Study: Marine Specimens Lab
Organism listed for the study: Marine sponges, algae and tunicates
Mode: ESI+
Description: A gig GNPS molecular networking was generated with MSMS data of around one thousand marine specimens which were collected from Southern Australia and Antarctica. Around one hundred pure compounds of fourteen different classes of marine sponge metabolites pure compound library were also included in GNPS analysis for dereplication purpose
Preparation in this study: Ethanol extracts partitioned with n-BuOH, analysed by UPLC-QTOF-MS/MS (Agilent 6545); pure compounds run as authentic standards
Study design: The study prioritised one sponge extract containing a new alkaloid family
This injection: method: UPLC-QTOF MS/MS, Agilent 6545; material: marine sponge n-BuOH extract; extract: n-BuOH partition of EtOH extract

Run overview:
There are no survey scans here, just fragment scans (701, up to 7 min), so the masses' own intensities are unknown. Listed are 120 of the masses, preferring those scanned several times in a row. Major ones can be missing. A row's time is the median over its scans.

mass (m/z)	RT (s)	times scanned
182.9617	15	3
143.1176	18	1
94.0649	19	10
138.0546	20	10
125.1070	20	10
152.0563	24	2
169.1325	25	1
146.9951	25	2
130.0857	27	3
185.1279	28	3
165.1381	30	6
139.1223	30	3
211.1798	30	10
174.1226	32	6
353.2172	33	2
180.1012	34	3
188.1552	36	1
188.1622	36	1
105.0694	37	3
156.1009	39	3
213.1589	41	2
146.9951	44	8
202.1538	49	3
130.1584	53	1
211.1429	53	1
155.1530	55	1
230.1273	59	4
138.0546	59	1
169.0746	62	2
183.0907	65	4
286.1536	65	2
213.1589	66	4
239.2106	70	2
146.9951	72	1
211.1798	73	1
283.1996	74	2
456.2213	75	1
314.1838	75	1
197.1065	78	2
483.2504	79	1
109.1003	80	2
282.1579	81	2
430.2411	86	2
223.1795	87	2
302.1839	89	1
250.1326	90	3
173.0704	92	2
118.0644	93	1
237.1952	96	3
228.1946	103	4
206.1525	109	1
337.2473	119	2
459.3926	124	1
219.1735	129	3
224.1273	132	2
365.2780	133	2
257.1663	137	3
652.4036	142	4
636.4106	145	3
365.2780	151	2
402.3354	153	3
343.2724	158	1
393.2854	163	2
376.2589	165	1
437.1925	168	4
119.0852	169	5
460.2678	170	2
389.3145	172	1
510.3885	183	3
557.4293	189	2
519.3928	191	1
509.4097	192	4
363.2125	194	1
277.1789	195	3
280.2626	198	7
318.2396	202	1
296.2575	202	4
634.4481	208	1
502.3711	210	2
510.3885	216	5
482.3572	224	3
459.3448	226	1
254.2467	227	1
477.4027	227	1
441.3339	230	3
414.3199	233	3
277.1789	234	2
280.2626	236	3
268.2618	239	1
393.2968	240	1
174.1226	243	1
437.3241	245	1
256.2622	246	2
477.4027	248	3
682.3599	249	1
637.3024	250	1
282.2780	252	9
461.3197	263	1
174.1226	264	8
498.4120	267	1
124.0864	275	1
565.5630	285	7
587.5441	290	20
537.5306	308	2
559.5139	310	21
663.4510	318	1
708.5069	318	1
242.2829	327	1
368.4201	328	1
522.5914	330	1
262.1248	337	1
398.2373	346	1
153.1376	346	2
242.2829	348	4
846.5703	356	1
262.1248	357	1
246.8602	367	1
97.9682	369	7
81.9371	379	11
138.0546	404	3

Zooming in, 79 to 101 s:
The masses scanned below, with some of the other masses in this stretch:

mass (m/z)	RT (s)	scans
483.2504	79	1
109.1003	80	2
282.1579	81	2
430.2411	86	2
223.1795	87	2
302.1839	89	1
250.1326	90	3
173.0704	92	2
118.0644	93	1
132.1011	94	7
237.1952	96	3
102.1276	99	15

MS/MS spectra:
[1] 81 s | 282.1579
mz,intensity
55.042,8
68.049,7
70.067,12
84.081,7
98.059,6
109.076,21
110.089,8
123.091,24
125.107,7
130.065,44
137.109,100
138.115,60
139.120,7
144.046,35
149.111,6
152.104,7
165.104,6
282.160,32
Low-mass fragments fit 130.065 C9H8N+, 109.076 C6H9N2+, 84.081 C5H10N+, 70.067 C4H8N+. Often a marker: 130.065 (indole methylene); isomers are possible.

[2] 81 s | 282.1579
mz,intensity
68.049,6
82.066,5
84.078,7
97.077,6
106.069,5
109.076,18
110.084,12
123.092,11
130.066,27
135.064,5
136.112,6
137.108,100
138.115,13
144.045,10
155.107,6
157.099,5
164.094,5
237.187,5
Ranked ion formulas (unconfirmed): C17H20N3O+, score 0.20. Low-mass fragments fit 137.108 C8H13N2+, 130.066 C9H8N+, 123.092 C7H11N2+, 109.076 C6H9N2+, 97.077 C5H9N2+. Often a marker: 130.066 (indole methylene); isomers are possible.

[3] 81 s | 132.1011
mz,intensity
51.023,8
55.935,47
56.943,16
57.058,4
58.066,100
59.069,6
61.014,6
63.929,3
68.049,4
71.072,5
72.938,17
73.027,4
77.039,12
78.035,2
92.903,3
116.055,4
C6H14NO2+; most likely C6H13NO2 as [M+H]+. No structure assigned. Confidence 0.71. Class: Carboxylic acids and derivatives.
Peak assignments:
73.027: C3H5O2+ (C3H9N lost)
68.049: C4H6N+
58.066: C3H8N+ (C3H6O2 lost)
51.023: C4H3+

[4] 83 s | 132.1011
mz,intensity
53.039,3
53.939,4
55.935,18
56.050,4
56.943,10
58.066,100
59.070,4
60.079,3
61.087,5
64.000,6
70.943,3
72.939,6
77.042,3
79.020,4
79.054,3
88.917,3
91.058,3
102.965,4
C6H14NO2+; most likely C6H13NO2 as [M+H]+. No structure assigned. Confidence 0.72.
Peak assignments:
58.066: C3H8N+ (C3H6O2 lost)
56.050: C3H6N+ (C3H8O2 lost)

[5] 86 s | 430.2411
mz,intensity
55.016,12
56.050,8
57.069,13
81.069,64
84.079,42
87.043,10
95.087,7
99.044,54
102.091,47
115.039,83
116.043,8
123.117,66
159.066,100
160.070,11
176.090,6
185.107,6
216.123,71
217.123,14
Likely COC(=O)CCC(=O)OCCN1C(C)(C)CC(OC(=O)CCC(=O)OC)CC1(C)C (C21H35NO8, [M+H]+). Confidence 0.73.
Peak assignments:
217.123: C14H17O2+
216.123: C10H18NO4+
176.090: C7H14NO4+
159.066: C7H11O4+
123.117: C9H15+
115.039: C5H7O3+
102.091: C5H12NO+
99.044: C5H7O2+
95.087: C7H11+
87.043: C4H7O2+
84.079: C5H10N+ tetrahydropyridinium (piperidine type)
81.069: C6H9+
57.069: C4H9+
56.050: C3H6N+
Possible structures for C21H35NO8 [M+H]+ (probability):
COC(=O)CCC(=O)OCCN1C(C)(C)CC(OC(=O)CCC(=O)OC)CC1(C)C: 73%
other: 27%

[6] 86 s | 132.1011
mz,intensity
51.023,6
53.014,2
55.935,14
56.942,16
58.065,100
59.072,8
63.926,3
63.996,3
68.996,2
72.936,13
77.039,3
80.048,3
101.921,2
C6H14NO2+; most likely C6H13NO2 as [M+H]+. No structure assigned. Confidence 0.73. Class: Carboxylic acids and derivatives.
Peak assignments:
58.065: C3H8N+ (C3H6O2 lost)
51.023: C4H3+

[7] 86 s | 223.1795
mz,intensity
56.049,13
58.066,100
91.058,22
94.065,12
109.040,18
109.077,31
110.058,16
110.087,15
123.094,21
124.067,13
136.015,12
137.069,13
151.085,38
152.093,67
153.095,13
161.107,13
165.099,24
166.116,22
Ranked ion formulas (unconfirmed): C13H23N2O+, score 0.46. Low-mass fragments fit 58.066 C3H8N+, 56.049 C3H6N+.

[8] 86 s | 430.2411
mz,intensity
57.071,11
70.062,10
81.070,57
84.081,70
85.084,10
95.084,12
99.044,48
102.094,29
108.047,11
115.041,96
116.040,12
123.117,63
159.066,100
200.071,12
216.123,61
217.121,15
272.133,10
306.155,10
Likely COC(=O)CCC(=O)OCCN1C(C)(C)CC(OC(=O)CCC(=O)OC)CC1(C)C (C21H35NO8, [M+H]+). Confidence 0.72.
Peak assignments:
306.155: C13H24NO7+
272.133: C9H22NO8+
217.121: C14H17O2+
216.123: C10H18NO4+
200.071: C12H10NO2+
159.066: C7H11O4+
123.117: C9H15+
99.044: C5H7O2+
84.081: C5H10N+ tetrahydropyridinium (piperidine type)
81.070: C6H9+
57.071: C4H9+
Possible structures for C21H35NO8 [M+H]+ (probability):
COC(=O)CCC(=O)OCCN1C(C)(C)CC(OC(=O)CCC(=O)OC)CC1(C)C: 72%
other: 28%

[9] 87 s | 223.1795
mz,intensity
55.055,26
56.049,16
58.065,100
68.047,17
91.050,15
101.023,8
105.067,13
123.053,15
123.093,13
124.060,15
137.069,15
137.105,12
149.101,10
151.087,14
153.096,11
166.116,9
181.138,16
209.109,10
Best ion formula, uncertain: C13H23N2O+. Confidence 0.57.
Peak assignments:
151.087: C8H11N2O+ (C5H12 lost)
123.093: C7H11N2+
58.065: C3H8N+
56.049: C3H6N+
55.055: C4H7+

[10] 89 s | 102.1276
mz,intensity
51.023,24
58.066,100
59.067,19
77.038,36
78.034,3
C6H16N+; most likely C6H15N as [M+H]+. No structure assigned. Confidence 0.94. Class: Organonitrogen compounds.
Peak assignments:
58.066: C3H8N+ (C3H8 lost)
Possible structures for C6H15N [M+H]+ (probability):
Triethylamine, CCN(CC)CC: 37%
1,3-Dimethylbutylamine, CC(C)CC(C)N: 9%
N,N-dimethylbutylamine, CCCCN(C)C: 8%
hexylamine, CCCCCCN: 7%
other: 39%

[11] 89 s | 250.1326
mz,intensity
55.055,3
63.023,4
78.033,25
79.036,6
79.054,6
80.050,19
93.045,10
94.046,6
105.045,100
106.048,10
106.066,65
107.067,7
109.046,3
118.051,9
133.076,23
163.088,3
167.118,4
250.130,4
Ranked ion formulas (unconfirmed): C16H16N3+, score 0.85. The first would be C16H15N3 as [M+H]+. Under C16H16N3+: assigned product ions: 133.076 C8H9N2+, 106.066 C7H8N+, 105.045 C6H5N2+, 93.045 C5H5N2+, 80.050 C5H6N+, 79.054 C6H7+, 78.033 C5H4N+.

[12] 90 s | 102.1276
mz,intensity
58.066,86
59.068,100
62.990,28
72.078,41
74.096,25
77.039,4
C6H16N+; most likely C6H15N as [M+H]+. No structure assigned. Much of the strong signal is not assigned to this ion.

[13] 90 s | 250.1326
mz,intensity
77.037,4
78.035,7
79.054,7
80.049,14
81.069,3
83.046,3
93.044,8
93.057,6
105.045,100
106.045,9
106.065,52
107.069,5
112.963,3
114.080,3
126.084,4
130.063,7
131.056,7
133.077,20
Ranked ion formulas (unconfirmed): C16H16N3+, score 0.87. The first would be C16H15N3 as [M+H]+. Under C16H16N3+: assigned ions: 133.077 C8H9N2+, 106.065 C7H8N+, 105.045 C6H5N2+, 93.044 C5H5N2+, 80.049 C5H6N+, 79.054 C6H7+, 78.035 C5H4N+.

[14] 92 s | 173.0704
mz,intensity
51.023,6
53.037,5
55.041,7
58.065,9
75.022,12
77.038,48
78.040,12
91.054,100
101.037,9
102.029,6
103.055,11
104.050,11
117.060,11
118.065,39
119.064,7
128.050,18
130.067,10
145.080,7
C10H9N2O+; most likely C10H8N2O as [M+H]+. No structure assigned. Confidence 0.84.
Peak assignments:
128.050: C9H6N+ (CH3NO lost)
118.065: C8H8N+ (C2HNO lost)
104.050: C7H6N+ (C3H3NO lost)
103.055: C8H7+ (C2H2N2O lost)
101.037: C8H5+ (C2H4N2O lost)
91.054: C7H7+ (C3H2N2O lost)
77.038: C6H5+ (C4H4N2O lost)
53.037: C4H5+
51.023: C4H3+

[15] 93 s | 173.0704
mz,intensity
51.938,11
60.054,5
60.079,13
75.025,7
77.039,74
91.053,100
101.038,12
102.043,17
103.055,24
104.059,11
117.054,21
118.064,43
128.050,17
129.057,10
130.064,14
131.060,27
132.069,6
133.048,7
C10H9N2O+; most likely C10H8N2O as [M+H]+. No structure assigned. Confidence 0.93.
Peak assignments:
131.060: C8H7N2+ (C2H2O lost)
130.064: C9H8N+ (HNCO lost)
128.050: C9H6N+ (CH3NO lost)
118.064: C8H8N+ (C2HNO lost)
103.055: C8H7+ (C2H2N2O lost)
101.038: C8H5+ (C2H4N2O lost)
91.053: C7H7+ (C3H2N2O lost)
77.039: C6H5+ (C4H4N2O lost)
Possible structures for C10H8N2O [M+H]+ (probability):
quinoline-5-carboxamide, NC(=O)c1cccc2ncccc12: 14%
3-phenyl-1H-pyridazin-6-one, O=c1ccc(-c2ccccc2)n[nH]1: 4%
other: 82%

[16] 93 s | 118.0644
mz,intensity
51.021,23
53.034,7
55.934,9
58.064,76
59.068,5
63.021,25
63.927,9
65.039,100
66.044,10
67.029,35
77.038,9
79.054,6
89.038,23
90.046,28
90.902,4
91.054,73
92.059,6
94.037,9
The ion is C8H8N+. Confidence 1.00. Class: Indoles and derivatives.
Peak assignments:
91.054: C7H7+ (HCN lost)
89.038: C7H5+ (CH3N lost)
79.054: C6H7+ (C2HN lost)
77.038: C6H5+ (C2H3N lost)
65.039: C5H5+ (C3H3N lost)

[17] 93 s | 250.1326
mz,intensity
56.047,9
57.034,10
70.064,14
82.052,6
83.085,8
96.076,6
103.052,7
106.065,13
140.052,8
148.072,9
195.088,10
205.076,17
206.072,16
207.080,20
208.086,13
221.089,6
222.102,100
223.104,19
Best ion formula, uncertain: C16H16N3+. Confidence 0.58.
Peak assignments:
222.102: C14H12N3+ (C2H4 lost)
208.086: C13H10N3+ (C3H6 lost)
206.072: C13H8N3+ (C3H8 lost)
205.076: C14H9N2+ (C2H7N lost)
106.065: C7H8N+
83.085: C6H11+
70.064: C4H8N+
Possible structures for C16H15N3 [M+H]+ (probability):
N#CC(C#N)=Cc1cc2c3c(c1)CCCN3CCC2: 21%
other: 79%

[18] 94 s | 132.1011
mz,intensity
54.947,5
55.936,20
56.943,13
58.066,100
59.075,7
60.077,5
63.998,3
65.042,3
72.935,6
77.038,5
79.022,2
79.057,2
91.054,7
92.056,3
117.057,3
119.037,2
C6H14NO2+; most likely C6H13NO2 as [M+H]+. No structure assigned. Confidence 0.72. Class: Carboxylic acids and derivatives.
Peak assignments:
58.066: C3H8N+ (C3H6O2 lost)

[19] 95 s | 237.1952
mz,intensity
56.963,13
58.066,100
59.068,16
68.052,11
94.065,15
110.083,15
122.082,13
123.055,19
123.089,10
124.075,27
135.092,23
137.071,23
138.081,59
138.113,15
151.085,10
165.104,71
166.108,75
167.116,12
Best ion formula, uncertain: C14H25N2O+. Another ion of the same compound would help confirm this. Confidence 0.63.
Peak assignments:
137.071: C7H9N2O+
135.092: C8H11N2+
124.075: C7H10NO+
123.055: C6H7N2O+
94.065: C6H8N+
58.066: C3H8N+

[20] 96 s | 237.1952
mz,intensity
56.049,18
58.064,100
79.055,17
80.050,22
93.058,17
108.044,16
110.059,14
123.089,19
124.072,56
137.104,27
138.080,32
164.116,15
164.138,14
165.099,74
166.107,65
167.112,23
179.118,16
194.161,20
Low-mass fragments fit 80.050 C5H6N+, 79.055 C6H7+, 56.049 C3H6N+.

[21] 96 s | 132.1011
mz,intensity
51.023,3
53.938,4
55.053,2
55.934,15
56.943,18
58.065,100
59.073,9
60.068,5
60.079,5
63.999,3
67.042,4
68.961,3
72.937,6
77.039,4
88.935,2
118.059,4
C6H14NO2+; most likely C6H13NO2 as [M+H]+. No structure assigned. Confidence 0.72.
Peak assignments:
58.065: C3H8N+ (C3H6O2 lost)

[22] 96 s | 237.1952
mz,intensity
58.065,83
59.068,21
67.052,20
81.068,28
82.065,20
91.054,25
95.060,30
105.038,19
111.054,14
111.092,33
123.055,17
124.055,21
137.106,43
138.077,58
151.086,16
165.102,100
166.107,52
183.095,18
Ranked ion formulas (unconfirmed): C14H25N2O+, score 0.32. Low-mass fragments fit 111.092 C6H11N2+, 91.054 C7H7+, 82.065 C5H8N+, 58.065 C3H8N+. Often a marker: 91.054 (benzyl or tropylium); isomers are possible.

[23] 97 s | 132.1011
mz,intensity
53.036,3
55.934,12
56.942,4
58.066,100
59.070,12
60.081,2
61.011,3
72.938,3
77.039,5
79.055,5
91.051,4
The ion is C6H14NO2+. Confidence 0.98. Class: Carboxylic acids and derivatives. A better scan would help confirm this.
Peak assignments:
79.055: C6H7+ (2 H2O + NH3 lost)
58.066: C3H8N+ (C3H6O2 lost)

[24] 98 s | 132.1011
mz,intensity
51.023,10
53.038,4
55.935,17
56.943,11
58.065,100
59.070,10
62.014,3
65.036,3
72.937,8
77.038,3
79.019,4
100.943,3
C6H14NO2+; most likely C6H13NO2 as [M+H]+. No structure assigned. Confidence 0.72. Class: Carboxylic acids and derivatives.
Peak assignments:
58.065: C3H8N+ (C3H6O2 lost)
53.038: C4H5+
51.023: C4H3+

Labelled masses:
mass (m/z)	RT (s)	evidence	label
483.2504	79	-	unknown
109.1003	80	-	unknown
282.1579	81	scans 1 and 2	unknown
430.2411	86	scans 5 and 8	likely COC(=O)CCC(=O)OCCN1C(C)(C)CC(OC(=O)CCC(=O)OC)CC1(C)C, C21H35NO8 [M+H]+, usually a lab contaminant
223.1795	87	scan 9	tentatively C13H23N2O+
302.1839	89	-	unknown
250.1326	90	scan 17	tentatively C16H16N3+
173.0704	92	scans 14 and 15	probably C10H8N2O [M+H]+
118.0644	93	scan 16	C8H8N+
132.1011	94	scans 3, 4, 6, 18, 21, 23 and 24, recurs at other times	probably C6H13NO2 [M+H]+ (perhaps background, or a peak's tail)
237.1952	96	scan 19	tentatively C14H25N2O+
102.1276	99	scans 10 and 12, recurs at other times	probably C6H15N [M+H]+ (perhaps background, or a peak's tail)